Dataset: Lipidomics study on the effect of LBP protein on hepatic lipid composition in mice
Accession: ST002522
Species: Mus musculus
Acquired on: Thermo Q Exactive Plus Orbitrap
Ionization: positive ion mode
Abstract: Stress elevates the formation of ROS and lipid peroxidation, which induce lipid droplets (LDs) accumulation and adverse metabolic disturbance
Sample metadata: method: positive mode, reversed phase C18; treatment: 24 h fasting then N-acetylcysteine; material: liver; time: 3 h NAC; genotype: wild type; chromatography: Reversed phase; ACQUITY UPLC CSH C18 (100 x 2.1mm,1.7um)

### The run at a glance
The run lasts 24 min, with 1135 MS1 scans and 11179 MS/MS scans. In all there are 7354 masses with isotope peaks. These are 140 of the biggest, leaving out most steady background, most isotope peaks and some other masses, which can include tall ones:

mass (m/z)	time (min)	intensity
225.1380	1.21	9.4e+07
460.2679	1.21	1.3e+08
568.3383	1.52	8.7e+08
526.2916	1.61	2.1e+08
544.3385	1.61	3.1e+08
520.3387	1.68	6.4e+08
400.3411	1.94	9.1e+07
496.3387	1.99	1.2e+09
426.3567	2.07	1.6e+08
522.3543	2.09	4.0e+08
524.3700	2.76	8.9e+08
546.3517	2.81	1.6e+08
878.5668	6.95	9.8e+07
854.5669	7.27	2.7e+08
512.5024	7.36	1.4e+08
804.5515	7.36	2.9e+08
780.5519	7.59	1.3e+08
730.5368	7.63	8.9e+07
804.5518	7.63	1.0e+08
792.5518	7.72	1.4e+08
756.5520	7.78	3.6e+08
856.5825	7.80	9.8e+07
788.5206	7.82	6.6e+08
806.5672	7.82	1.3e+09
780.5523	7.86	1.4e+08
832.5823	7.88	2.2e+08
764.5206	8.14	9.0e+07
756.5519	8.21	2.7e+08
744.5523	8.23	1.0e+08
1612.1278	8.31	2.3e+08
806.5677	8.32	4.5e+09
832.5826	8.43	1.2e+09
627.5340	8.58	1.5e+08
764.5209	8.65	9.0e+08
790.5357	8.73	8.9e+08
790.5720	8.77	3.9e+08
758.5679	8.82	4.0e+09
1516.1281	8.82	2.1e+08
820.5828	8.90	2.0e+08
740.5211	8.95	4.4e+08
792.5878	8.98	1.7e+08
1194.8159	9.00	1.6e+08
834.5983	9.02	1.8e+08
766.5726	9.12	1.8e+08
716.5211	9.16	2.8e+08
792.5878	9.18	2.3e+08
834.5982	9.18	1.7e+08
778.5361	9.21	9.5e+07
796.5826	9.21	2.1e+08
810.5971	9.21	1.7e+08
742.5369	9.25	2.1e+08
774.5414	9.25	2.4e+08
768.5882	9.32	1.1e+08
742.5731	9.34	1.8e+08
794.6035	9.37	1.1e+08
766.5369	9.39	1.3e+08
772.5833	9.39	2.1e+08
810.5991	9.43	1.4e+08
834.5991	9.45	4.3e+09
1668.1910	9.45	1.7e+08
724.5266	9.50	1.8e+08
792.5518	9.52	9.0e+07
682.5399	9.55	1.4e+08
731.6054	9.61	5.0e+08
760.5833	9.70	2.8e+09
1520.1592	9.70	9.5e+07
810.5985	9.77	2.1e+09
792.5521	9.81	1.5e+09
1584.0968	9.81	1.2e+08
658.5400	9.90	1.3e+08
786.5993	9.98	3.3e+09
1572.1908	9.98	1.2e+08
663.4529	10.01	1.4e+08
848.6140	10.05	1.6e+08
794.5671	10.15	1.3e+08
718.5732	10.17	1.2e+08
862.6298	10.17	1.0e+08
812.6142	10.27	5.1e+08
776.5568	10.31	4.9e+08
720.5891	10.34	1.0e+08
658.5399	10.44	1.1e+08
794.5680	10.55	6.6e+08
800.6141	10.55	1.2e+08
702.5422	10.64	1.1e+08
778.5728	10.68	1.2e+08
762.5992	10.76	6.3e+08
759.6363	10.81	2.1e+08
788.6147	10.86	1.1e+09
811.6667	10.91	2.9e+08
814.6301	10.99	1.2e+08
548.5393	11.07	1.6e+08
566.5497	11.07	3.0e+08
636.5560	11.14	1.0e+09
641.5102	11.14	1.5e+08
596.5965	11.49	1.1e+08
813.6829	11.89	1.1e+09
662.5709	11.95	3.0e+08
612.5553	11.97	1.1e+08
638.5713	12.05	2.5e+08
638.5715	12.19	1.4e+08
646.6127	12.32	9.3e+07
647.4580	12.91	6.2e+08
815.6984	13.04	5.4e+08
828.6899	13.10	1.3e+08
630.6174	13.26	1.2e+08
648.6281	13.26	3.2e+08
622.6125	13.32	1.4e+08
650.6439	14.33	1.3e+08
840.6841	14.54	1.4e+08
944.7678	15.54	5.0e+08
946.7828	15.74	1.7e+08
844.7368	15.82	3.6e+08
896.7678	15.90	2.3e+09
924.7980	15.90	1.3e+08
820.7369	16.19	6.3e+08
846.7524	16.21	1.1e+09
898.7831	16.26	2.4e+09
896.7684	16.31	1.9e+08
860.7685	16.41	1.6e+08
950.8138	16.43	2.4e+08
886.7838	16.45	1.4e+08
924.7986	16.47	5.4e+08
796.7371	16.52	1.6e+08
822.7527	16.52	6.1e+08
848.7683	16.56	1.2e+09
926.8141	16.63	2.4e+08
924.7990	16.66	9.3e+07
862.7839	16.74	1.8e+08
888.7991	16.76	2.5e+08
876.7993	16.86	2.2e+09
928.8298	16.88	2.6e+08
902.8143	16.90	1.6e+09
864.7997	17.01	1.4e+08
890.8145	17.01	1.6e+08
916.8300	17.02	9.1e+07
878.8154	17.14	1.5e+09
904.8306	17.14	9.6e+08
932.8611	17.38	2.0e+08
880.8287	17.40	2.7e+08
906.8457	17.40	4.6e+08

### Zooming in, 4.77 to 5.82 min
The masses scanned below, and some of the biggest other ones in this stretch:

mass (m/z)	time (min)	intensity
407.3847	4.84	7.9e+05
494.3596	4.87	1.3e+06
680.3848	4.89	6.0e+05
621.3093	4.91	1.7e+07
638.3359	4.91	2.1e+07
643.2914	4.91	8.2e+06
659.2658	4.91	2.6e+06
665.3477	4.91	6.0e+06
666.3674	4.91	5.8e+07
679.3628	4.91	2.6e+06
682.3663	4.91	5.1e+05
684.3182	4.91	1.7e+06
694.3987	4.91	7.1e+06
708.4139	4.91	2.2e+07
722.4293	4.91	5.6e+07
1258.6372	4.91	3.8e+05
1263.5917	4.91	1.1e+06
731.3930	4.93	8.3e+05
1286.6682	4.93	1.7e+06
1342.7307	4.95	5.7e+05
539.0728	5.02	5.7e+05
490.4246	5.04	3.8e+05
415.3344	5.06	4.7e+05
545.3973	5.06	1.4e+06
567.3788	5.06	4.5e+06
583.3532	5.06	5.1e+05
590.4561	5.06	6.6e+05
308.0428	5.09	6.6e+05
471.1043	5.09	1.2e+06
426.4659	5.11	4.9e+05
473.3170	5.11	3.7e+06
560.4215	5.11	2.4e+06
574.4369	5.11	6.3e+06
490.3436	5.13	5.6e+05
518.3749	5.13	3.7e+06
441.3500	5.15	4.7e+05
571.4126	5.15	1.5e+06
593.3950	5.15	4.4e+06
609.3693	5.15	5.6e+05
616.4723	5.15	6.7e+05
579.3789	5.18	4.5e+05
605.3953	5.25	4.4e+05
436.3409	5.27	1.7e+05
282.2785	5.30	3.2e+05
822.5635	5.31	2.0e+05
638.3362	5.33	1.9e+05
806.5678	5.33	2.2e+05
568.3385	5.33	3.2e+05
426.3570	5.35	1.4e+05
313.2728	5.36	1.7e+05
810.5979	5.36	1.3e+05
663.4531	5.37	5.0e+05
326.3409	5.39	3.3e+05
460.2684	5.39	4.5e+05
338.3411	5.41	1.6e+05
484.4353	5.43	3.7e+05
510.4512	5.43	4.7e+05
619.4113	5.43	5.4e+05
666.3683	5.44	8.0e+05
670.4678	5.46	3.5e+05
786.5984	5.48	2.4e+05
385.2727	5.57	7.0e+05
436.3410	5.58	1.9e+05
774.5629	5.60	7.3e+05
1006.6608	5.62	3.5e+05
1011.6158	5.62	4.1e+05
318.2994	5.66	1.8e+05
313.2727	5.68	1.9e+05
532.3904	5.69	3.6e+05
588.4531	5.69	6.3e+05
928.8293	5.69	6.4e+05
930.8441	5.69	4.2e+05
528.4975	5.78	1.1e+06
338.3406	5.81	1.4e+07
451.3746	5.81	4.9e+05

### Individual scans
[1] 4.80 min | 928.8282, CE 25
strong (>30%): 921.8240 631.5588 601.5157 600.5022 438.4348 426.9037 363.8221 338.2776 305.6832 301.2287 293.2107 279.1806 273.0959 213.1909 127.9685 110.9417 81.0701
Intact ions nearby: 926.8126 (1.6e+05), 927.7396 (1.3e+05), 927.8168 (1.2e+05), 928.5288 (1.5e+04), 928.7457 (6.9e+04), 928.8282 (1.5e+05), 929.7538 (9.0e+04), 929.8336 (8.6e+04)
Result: Ion formula probably C59H110NO6+.

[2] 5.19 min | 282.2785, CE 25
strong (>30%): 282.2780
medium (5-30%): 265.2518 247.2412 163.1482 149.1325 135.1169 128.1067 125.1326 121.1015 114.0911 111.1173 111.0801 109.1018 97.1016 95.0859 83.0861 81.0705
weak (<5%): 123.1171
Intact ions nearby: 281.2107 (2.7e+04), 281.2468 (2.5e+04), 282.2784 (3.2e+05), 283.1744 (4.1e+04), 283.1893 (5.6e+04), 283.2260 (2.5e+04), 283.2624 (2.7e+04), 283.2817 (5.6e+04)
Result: Mass differences fit NH3 to 265.2518. Small ions: 125.1326 C9H17+, 123.1171 C9H15+, 111.1173 C8H15+, 109.1018 C8H13+, 97.1016 C7H13+, 95.0859 C7H11+, 83.0861 C6H11+, 81.0705 C6H9+. Formula: undetermined. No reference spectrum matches.

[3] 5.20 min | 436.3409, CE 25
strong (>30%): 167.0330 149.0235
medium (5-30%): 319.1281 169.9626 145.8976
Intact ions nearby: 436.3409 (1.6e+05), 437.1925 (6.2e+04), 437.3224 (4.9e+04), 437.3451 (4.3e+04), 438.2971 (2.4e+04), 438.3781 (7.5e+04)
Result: The ion is C26H46NO4+.

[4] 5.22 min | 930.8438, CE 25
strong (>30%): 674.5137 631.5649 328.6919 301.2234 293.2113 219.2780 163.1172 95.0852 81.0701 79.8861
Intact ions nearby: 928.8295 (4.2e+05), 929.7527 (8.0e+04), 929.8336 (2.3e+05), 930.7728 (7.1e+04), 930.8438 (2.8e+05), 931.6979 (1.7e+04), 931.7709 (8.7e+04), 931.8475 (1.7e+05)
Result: Ion formula probably C59H112NO6+.

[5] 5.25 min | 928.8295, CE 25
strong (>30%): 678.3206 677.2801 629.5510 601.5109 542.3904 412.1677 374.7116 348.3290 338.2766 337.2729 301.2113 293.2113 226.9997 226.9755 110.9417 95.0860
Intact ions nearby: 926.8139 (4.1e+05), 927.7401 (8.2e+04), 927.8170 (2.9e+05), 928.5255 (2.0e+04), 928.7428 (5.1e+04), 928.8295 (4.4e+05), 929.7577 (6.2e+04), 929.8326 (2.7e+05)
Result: The ion is C59H110NO6+.

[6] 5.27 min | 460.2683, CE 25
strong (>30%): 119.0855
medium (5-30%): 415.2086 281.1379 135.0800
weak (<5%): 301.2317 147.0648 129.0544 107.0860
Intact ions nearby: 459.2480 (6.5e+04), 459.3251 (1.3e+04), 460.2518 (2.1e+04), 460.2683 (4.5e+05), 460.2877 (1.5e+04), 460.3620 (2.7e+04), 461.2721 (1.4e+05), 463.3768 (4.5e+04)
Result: Candidate ion formulas, none certain: C26H38NO6+ 0.87. Under C26H38NO6+: peaks explained: 281.1379 C15H21O5+, 135.0800 C9H11O+, 119.0855 C9H11+. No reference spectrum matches.

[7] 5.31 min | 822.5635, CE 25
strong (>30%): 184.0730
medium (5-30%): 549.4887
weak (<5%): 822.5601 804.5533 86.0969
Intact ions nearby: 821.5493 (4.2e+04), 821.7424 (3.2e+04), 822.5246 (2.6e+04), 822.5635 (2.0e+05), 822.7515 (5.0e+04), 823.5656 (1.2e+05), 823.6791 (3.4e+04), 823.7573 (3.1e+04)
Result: Likely the lipid PC 38:6;O (C46H80NO9P, [M+H]+).
Peak assignments: 822.5601 = precursor; 804.5533 = C46H79NO8P+ (H2O lost); 549.4887 = C35H65O4+; 184.0730 = C5H15NO4P+; 86.0969 = C5H12N+

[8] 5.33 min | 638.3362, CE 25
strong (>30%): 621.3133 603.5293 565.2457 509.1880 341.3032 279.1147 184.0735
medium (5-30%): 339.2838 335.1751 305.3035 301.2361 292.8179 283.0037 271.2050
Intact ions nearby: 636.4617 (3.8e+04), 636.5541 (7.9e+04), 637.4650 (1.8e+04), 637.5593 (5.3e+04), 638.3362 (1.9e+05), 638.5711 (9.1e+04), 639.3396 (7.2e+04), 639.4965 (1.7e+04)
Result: The ion is C33H54NO7P2+. Another ion of the same compound would help confirm this.
Peak assignments: 621.3133 = C33H51O7P2+ (NH3 lost); 509.1880 = C25H35O7P2+; 335.1751 = C12H33O6P2+; 279.1147 = C15H20O3P+; 271.2050 = C19H27O+; 184.0735 = C5H15NO4P+

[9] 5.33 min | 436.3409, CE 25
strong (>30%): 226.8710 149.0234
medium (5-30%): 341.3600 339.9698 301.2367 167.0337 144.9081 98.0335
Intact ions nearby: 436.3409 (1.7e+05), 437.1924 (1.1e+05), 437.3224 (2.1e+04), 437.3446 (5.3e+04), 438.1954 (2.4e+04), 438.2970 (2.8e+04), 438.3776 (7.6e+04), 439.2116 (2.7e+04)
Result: Ion formula probably C26H46NO4+.
Chance of each structure for C26H42O4 [M+NH4]+: Dinonyl phthalate, CCCCCCCCCOC(=O)c1ccccc1C(=O)OCCCCCCCCC, p=16%; 2-octadecoxycarbonylbenzoic acid, CCCCCCCCCCCCCCCCCCOC(=O)c1ccccc1C(=O)O, p=7%; Octyl decyl phthalate, CCCCCCCCCCOC(=O)c1ccccc1C(=O)OCCCCCCCC, p=6%; bis(2-ethylheptyl) benzene-1,2-dicarboxylate, CCCCCC(CC)COC(=O)c1ccccc1C(=O)OCC(CC)CCCCC, p=6%; something else, p=65%
Peak assignments: 301.2367 = C17H33O4+; 167.0337 = C8H7O4+; 149.0234 = C8H5O3+

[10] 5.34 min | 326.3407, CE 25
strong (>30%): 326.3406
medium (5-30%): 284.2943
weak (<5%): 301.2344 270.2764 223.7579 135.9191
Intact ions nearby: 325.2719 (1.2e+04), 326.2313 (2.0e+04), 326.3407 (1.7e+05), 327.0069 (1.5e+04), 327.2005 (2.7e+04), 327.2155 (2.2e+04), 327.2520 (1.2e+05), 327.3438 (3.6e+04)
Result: The ion is C21H44NO+.
Chance of each structure for C21H43NO [M+H]+: N-propan-2-yloctadecanamide, CCCCCCCCCCCCCCCCCC(=O)NC(C)C, p=11%; 16-methyl-N-propan-2-ylheptadecanamide, CC(C)CCCCCCCCCCCCCCC(=O)NC(C)C, p=4%; something else, p=85%
Peak assignments: 326.3406 = precursor; 284.2943 = C18H38NO+ (C3H6 lost)

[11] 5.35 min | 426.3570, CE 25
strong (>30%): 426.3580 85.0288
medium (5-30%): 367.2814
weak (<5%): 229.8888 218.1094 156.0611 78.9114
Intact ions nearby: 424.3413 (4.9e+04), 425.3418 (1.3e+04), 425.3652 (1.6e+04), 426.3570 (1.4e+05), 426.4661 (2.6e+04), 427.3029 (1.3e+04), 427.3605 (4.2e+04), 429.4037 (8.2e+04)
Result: Ion formula probably C25H48NO4+.
Peak assignments: 426.3580 = precursor; 85.0288 = C4H5O2+

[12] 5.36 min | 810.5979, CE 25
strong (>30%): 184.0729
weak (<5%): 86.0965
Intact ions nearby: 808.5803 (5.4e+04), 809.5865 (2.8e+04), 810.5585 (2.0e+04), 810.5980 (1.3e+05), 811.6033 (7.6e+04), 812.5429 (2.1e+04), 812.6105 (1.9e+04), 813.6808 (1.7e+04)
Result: Fragments are those of a phosphatidylcholine. Mass fits PC 38:4, C46H84NO8P, as [M+H]+.
Peak assignments: 184.0729 = C5H15NO4P+

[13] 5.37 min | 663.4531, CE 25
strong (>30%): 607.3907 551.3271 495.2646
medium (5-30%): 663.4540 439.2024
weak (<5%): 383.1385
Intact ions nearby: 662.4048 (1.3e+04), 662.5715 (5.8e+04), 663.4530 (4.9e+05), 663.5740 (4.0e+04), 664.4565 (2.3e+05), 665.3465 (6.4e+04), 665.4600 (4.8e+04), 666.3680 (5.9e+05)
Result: [M+H]+ of Tris(2,4-di-tert-butylphenyl)phosphate (C42H63O4P); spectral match. CC(C)(C)c1ccc(OP(=O)(Oc2ccc(C(C)(C)C)cc2C(C)(C)C)Oc2ccc(C(C)(C)C)cc2C(C)(C)C)c(C(C)(C)C)c1.
Peak assignments: 663.4540 = precursor; 607.3907 = C38H56O4P+ (C4H8 lost); 551.3271 = C34H48O4P+; 495.2646 = C30H40O4P+; 439.2024 = C26H32O4P+

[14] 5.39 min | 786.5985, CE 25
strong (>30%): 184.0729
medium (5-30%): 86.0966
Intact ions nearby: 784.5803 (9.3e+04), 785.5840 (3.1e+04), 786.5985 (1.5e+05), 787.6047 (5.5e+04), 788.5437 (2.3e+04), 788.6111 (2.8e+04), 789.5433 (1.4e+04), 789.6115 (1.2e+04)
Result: Lipid: PC 36:2 (C44H84NO8P, [M+H]+).
Peak assignments: 184.0729 = C5H15NO4P+; 86.0966 = C5H12N+

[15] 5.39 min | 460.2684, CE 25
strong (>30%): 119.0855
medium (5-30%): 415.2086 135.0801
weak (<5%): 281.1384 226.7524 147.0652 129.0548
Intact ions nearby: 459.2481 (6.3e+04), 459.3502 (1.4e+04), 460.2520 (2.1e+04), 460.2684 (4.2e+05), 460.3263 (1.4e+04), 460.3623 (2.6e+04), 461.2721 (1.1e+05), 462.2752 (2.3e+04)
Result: Candidate ion formulas, none certain: C26H38NO6+ 0.88. Under C26H38NO6+: fragment formulas: 281.1384 C15H21O5+, 147.0652 C6H11O4+, 135.0801 C9H11O+, 119.0855 C9H11+. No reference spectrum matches.

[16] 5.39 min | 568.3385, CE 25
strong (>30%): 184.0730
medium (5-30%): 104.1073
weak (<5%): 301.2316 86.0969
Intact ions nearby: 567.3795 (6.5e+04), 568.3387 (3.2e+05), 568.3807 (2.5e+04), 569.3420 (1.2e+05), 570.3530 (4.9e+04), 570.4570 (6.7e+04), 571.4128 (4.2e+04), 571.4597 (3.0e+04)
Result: Level 3: LPC 22:6 | C30H50NO7P | [M+H]+. The chain is known only by its carbons and double bonds.
Peak assignments: 184.0730 = C5H15NO4P+; 104.1073 = C5H14NO+

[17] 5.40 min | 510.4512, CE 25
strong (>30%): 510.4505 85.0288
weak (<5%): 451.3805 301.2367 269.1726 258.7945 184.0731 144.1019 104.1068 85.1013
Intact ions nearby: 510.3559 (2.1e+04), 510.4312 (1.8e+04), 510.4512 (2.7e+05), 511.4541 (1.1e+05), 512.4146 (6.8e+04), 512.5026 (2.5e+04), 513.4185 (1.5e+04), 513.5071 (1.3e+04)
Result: Lipid: CAR 24:1 (C31H59NO4, [M+H]+).
Peak assignments: 510.4505 = precursor; 451.3805 = C28H51O4+ (C3H9N lost); 85.1013 = C6H13+; 85.0288 = C4H5O2+

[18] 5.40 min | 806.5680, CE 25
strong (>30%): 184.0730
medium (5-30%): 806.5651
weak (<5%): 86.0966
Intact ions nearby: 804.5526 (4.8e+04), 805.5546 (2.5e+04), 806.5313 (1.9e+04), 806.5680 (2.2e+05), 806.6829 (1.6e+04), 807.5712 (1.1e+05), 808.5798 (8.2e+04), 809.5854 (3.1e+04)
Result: [M+H]+ of PC 38:6, C46H80NO8P (rule-based lipid annotation). Only the total of carbons and double bonds is known.
Peak assignments: 806.5651 = precursor; 184.0730 = C5H15NO4P+; 86.0966 = C5H12N+

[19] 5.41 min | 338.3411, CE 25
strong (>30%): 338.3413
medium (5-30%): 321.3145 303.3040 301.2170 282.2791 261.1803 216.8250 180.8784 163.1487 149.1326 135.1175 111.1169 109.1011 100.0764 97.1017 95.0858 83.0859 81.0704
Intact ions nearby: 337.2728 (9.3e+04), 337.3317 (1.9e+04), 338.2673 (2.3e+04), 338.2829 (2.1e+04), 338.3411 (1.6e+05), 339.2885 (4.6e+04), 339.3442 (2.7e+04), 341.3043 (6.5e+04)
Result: Lipid FA 22:1 amide (C22H43NO, [M+H]+); chains and positions are not fixed.
Peak assignments: 338.3413 = precursor; 321.3145 = C22H41O+ (NH3 lost); 303.3040 = C22H39+ (H2O + NH3 lost); 282.2791 = C18H36NO+ (C4H8 lost); 163.1487 = C12H19+; 149.1326 = C11H17+; 135.1175 = C10H15+; 111.1169 = C8H15+; 109.1011 = C8H13+; 100.0764 = C5H10NO+; 97.1017 = C7H13+; 95.0858 = C7H11+; 83.0859 = C6H11+; 81.0704 = C6H9+

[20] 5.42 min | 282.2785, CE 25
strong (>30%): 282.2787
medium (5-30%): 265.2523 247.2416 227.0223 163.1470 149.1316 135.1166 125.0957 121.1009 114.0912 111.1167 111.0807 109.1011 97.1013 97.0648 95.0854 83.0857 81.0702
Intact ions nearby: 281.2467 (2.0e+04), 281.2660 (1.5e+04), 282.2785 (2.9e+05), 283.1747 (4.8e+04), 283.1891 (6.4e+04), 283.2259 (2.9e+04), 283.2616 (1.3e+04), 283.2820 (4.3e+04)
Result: Tentative: FA 18:1 amide (C18H35NO, [M+H]+).
Peak assignments: 282.2787 = precursor; 265.2523 = C18H33O+ (NH3 lost); 247.2416 = C18H31+ (H2O + NH3 lost); 135.1166 = C10H15+; 125.0957 = C8H13O+; 121.1009 = C9H13+; 114.0912 = C6H12NO+; 111.1167 = C8H15+; 111.0807 = C7H11O+; 109.1011 = C8H13+; 97.1013 = C7H13+; 97.0648 = C6H9O+; 95.0854 = C7H11+; 83.0857 = C6H11+; 81.0702 = C6H9+

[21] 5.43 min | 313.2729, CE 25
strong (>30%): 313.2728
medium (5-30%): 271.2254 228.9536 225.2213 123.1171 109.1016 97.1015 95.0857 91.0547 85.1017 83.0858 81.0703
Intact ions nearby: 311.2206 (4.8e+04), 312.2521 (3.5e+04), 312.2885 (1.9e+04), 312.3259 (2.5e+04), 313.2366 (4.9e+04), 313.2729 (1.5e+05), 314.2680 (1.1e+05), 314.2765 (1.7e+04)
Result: The ion is C19H37O3+. Likely class: Glycerolipids. May be an in-source fragment.
Peak assignments: 313.2728 = precursor; 225.2213 = C15H29O+ (C4H8O2 lost); 123.1171 = C9H15+; 109.1016 = C8H13+; 97.1015 = C7H13+; 95.0857 = C7H11+; 91.0547 = C7H7+; 85.1017 = C6H13+; 83.0858 = C6H11+; 81.0703 = C6H9+

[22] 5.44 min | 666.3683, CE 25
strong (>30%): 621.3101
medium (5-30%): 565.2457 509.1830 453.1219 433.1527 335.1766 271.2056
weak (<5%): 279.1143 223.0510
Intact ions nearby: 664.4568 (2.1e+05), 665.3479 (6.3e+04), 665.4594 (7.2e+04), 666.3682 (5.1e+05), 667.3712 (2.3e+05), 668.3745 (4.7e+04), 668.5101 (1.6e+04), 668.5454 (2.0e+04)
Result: Formula only (level 4): C37H44FN9O2, [M+H]+.
Peak assignments: 621.3101 = C35H38FN8O2+ (C2H7N lost); 565.2457 = C31H30FN8O2+; 509.1830 = C27H22FN8O2+; 453.1219 = C23H14FN8O2+; 335.1766 = C21H23N2O2+

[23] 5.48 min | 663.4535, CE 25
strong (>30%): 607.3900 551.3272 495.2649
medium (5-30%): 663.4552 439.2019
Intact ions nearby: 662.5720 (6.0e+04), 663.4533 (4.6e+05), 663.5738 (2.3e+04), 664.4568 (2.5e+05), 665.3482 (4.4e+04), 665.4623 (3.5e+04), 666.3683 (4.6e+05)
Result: C42H63O4P, seen as [M+H]+. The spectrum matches Tris(2,4-di-tert-butylphenyl)phosphate, c1(C(C)(C)C)cc(C(C)(C)C)ccc1OP(=O)(Oc1ccc(C(C)(C)C)cc1C(C)(C)C)Oc1ccc(C(C)(C)C)cc1C(C)(C)C (MSI level 2). Regioisomers cannot be ruled out by MS2.
Peak assignments: 663.4552 = precursor; 607.3900 = C38H56O4P+ (C4H8 lost); 551.3272 = C34H48O4P+; 495.2649 = C30H40O4P+

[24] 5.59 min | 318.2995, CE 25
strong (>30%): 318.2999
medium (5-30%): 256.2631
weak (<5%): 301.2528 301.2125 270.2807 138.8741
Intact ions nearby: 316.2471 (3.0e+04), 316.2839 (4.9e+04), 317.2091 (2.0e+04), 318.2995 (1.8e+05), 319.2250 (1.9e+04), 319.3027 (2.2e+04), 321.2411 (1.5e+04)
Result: The ion is C18H40NO3+.
Peak assignments: 318.2999 = precursor; 270.2807 = C17H36NO+ (CH4O2 lost); 256.2631 = C16H34NO+ (C2H6O2 lost)

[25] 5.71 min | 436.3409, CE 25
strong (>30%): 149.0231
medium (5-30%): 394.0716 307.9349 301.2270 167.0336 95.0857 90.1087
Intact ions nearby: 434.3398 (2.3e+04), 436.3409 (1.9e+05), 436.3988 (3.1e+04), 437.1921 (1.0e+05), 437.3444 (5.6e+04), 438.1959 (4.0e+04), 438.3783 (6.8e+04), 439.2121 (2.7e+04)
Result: Ion formula probably C26H46NO4+. Likely class: Benzene and substituted derivatives.
Chance of each structure for C26H42O4 [M+NH4]+: Dinonyl phthalate, CCCCCCCCCOC(=O)c1ccccc1C(=O)OCCCCCCCCC, p=16%; 2-octadecoxycarbonylbenzoic acid, CCCCCCCCCCCCCCCCCCOC(=O)c1ccccc1C(=O)O, p=8%; Octyl decyl phthalate, CCCCCCCCCCOC(=O)c1ccccc1C(=O)OCCCCCCCC, p=6%; bis(2-ethylheptyl) benzene-1,2-dicarboxylate, CCCCCC(CC)COC(=O)c1ccccc1C(=O)OCC(CC)CCCCC, p=5%; something else, p=65%
Peak assignments: 167.0336 = C8H7O4+; 149.0231 = C8H5O3+; 95.0857 = C7H11+

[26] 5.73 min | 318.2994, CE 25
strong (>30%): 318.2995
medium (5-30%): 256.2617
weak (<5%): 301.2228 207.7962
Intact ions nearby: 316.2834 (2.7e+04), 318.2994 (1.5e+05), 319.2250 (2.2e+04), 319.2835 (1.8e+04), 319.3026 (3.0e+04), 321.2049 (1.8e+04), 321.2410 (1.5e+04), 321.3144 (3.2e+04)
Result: Ion formula probably C18H40NO3+. A better scan would help confirm this.

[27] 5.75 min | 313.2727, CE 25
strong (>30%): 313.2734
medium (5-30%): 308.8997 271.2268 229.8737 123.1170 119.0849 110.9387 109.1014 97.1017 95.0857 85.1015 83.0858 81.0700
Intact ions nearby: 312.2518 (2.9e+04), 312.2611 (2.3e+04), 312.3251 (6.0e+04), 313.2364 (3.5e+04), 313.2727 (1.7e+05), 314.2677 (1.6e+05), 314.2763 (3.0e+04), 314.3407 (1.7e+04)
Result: The ion is C19H37O3+. May be an in-source fragment.
Peak assignments: 313.2734 = precursor; 271.2268 = C16H31O3+ (C3H6 lost); 123.1170 = C9H15+; 119.0849 = C9H11+; 109.1014 = C8H13+; 97.1017 = C7H13+; 95.0857 = C7H11+; 85.1015 = C6H13+; 83.0858 = C6H11+; 81.0700 = C6H9+

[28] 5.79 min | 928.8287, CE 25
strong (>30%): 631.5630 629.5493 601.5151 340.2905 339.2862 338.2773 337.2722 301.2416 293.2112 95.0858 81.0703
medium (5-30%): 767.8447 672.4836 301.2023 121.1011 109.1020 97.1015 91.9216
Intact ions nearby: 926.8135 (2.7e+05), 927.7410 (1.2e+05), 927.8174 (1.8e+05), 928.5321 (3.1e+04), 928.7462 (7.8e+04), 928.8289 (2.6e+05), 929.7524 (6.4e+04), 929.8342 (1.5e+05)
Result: The ion is C59H110NO6+.

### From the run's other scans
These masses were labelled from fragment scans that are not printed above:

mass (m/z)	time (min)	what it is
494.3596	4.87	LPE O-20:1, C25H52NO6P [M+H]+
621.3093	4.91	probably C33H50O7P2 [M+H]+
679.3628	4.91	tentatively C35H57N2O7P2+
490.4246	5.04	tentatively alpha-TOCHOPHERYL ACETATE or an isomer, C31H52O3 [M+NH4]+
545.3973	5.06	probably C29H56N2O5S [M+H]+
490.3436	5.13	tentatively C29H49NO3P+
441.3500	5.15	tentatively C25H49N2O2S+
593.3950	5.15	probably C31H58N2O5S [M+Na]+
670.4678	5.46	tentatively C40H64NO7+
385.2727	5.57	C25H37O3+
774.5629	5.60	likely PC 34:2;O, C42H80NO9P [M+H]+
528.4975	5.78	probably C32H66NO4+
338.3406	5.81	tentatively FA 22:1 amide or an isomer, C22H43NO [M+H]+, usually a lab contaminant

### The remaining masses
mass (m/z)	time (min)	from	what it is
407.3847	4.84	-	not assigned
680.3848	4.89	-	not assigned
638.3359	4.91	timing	probably [M+NH4]+ of the molecule that gives 621.3093 (C33H50O7P2)
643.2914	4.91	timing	probably [M+Na]+ of the molecule that gives 621.3093 (C33H50O7P2)
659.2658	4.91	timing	probably [M+K]+ of the molecule that gives 621.3093 (C33H50O7P2)
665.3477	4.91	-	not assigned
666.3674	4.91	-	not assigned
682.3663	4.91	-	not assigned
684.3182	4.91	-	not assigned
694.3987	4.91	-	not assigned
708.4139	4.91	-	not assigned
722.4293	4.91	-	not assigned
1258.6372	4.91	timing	probably [2M+NH4]+ of the molecule that gives 621.3093 (C33H50O7P2)
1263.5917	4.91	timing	probably [2M+Na]+ of the molecule that gives 621.3093 (C33H50O7P2)
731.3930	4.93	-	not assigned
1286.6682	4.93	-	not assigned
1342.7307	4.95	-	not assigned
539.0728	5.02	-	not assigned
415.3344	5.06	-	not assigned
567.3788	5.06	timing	probably [M+Na]+ of the molecule that gives 545.3973 (C29H56N2O5S)
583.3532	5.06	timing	probably [M+K]+ of the molecule that gives 545.3973 (C29H56N2O5S)
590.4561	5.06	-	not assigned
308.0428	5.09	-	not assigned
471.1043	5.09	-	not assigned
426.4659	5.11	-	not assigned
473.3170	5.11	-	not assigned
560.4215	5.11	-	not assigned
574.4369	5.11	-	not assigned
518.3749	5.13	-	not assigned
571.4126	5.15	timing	probably [M+H]+ of the molecule that gives 593.3950 (C31H58N2O5S)
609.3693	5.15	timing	probably [M+K]+ of the molecule that gives 593.3950 (C31H58N2O5S)
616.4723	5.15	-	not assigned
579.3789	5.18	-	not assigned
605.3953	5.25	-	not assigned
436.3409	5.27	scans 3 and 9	probably C26H46NO4+
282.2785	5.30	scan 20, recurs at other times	tentatively FA 18:1 amide or an isomer, C18H35NO [M+H]+, usually a lab contaminant (perhaps background, or a peak's tail)
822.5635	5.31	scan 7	likely PC 38:6;O, C46H80NO9P [M+H]+
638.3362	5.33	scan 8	probably C33H54NO7P2+
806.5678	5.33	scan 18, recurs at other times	PC 38:6, C46H80NO8P [M+H]+ (perhaps background, or a peak's tail)
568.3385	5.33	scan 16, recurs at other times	LPC 22:6, C30H50NO7P [M+H]+ (perhaps background, or a peak's tail)
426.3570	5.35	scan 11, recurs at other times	tentatively C25H48NO4+ (perhaps background, or a peak's tail)
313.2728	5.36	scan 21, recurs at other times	C19H37O3+ (perhaps background, or a peak's tail)
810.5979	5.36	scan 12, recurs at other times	PC 38:4, C46H84NO8P [M+H]+ (perhaps background, or a peak's tail)
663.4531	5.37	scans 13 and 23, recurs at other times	putatively Tris(2,4-di-tert-butylphenyl)phosphate, C42H63O4P [M+H]+, usually a lab contaminant (perhaps background, or a peak's tail)
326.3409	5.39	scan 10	C21H44NO+
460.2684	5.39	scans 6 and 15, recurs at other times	not assigned (perhaps background, or a peak's tail)
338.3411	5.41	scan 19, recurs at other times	FA 22:1 amide, C22H43NO [M+H]+, usually a lab contaminant (perhaps background, or a peak's tail)
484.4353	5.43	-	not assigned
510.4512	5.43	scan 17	CAR 24:1, C31H59NO4 [M+H]+
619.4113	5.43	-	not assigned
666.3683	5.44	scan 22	probably C37H44FN9O2 [M+H]+
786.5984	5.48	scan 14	PC 36:2, C44H84NO8P [M+H]+
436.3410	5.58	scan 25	tentatively C26H46NO4+
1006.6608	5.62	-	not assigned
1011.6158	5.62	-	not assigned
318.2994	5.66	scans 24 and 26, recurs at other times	C18H40NO3+ (perhaps background, or a peak's tail)
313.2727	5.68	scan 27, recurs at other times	C19H37O3+ (perhaps background, or a peak's tail)
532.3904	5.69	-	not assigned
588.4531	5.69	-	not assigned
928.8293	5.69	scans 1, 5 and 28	tentatively C59H110NO6+
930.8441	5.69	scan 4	tentatively C59H112NO6+
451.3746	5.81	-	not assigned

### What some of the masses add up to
- At 4.91 min, 6 masses probably come from one molecule, C33H50O7P2: 621.3093 [M+H]+, 643.2914 [M+Na]+, 638.3359 [M+NH4]+, 659.2658 [M+K]+, 1263.5917 [2M+Na]+ and 1258.6372 [2M+NH4]+.
- At 5.06 min, 3 masses probably come from one molecule, C29H56N2O5S: 545.3973 [M+H]+, 567.3788 [M+Na]+ and 583.3532 [M+K]+.
- At 5.15 min, 3 masses probably come from one molecule, C31H58N2O5S: 593.3950 [M+Na]+, 571.4126 [M+H]+ and 609.3693 [M+K]+.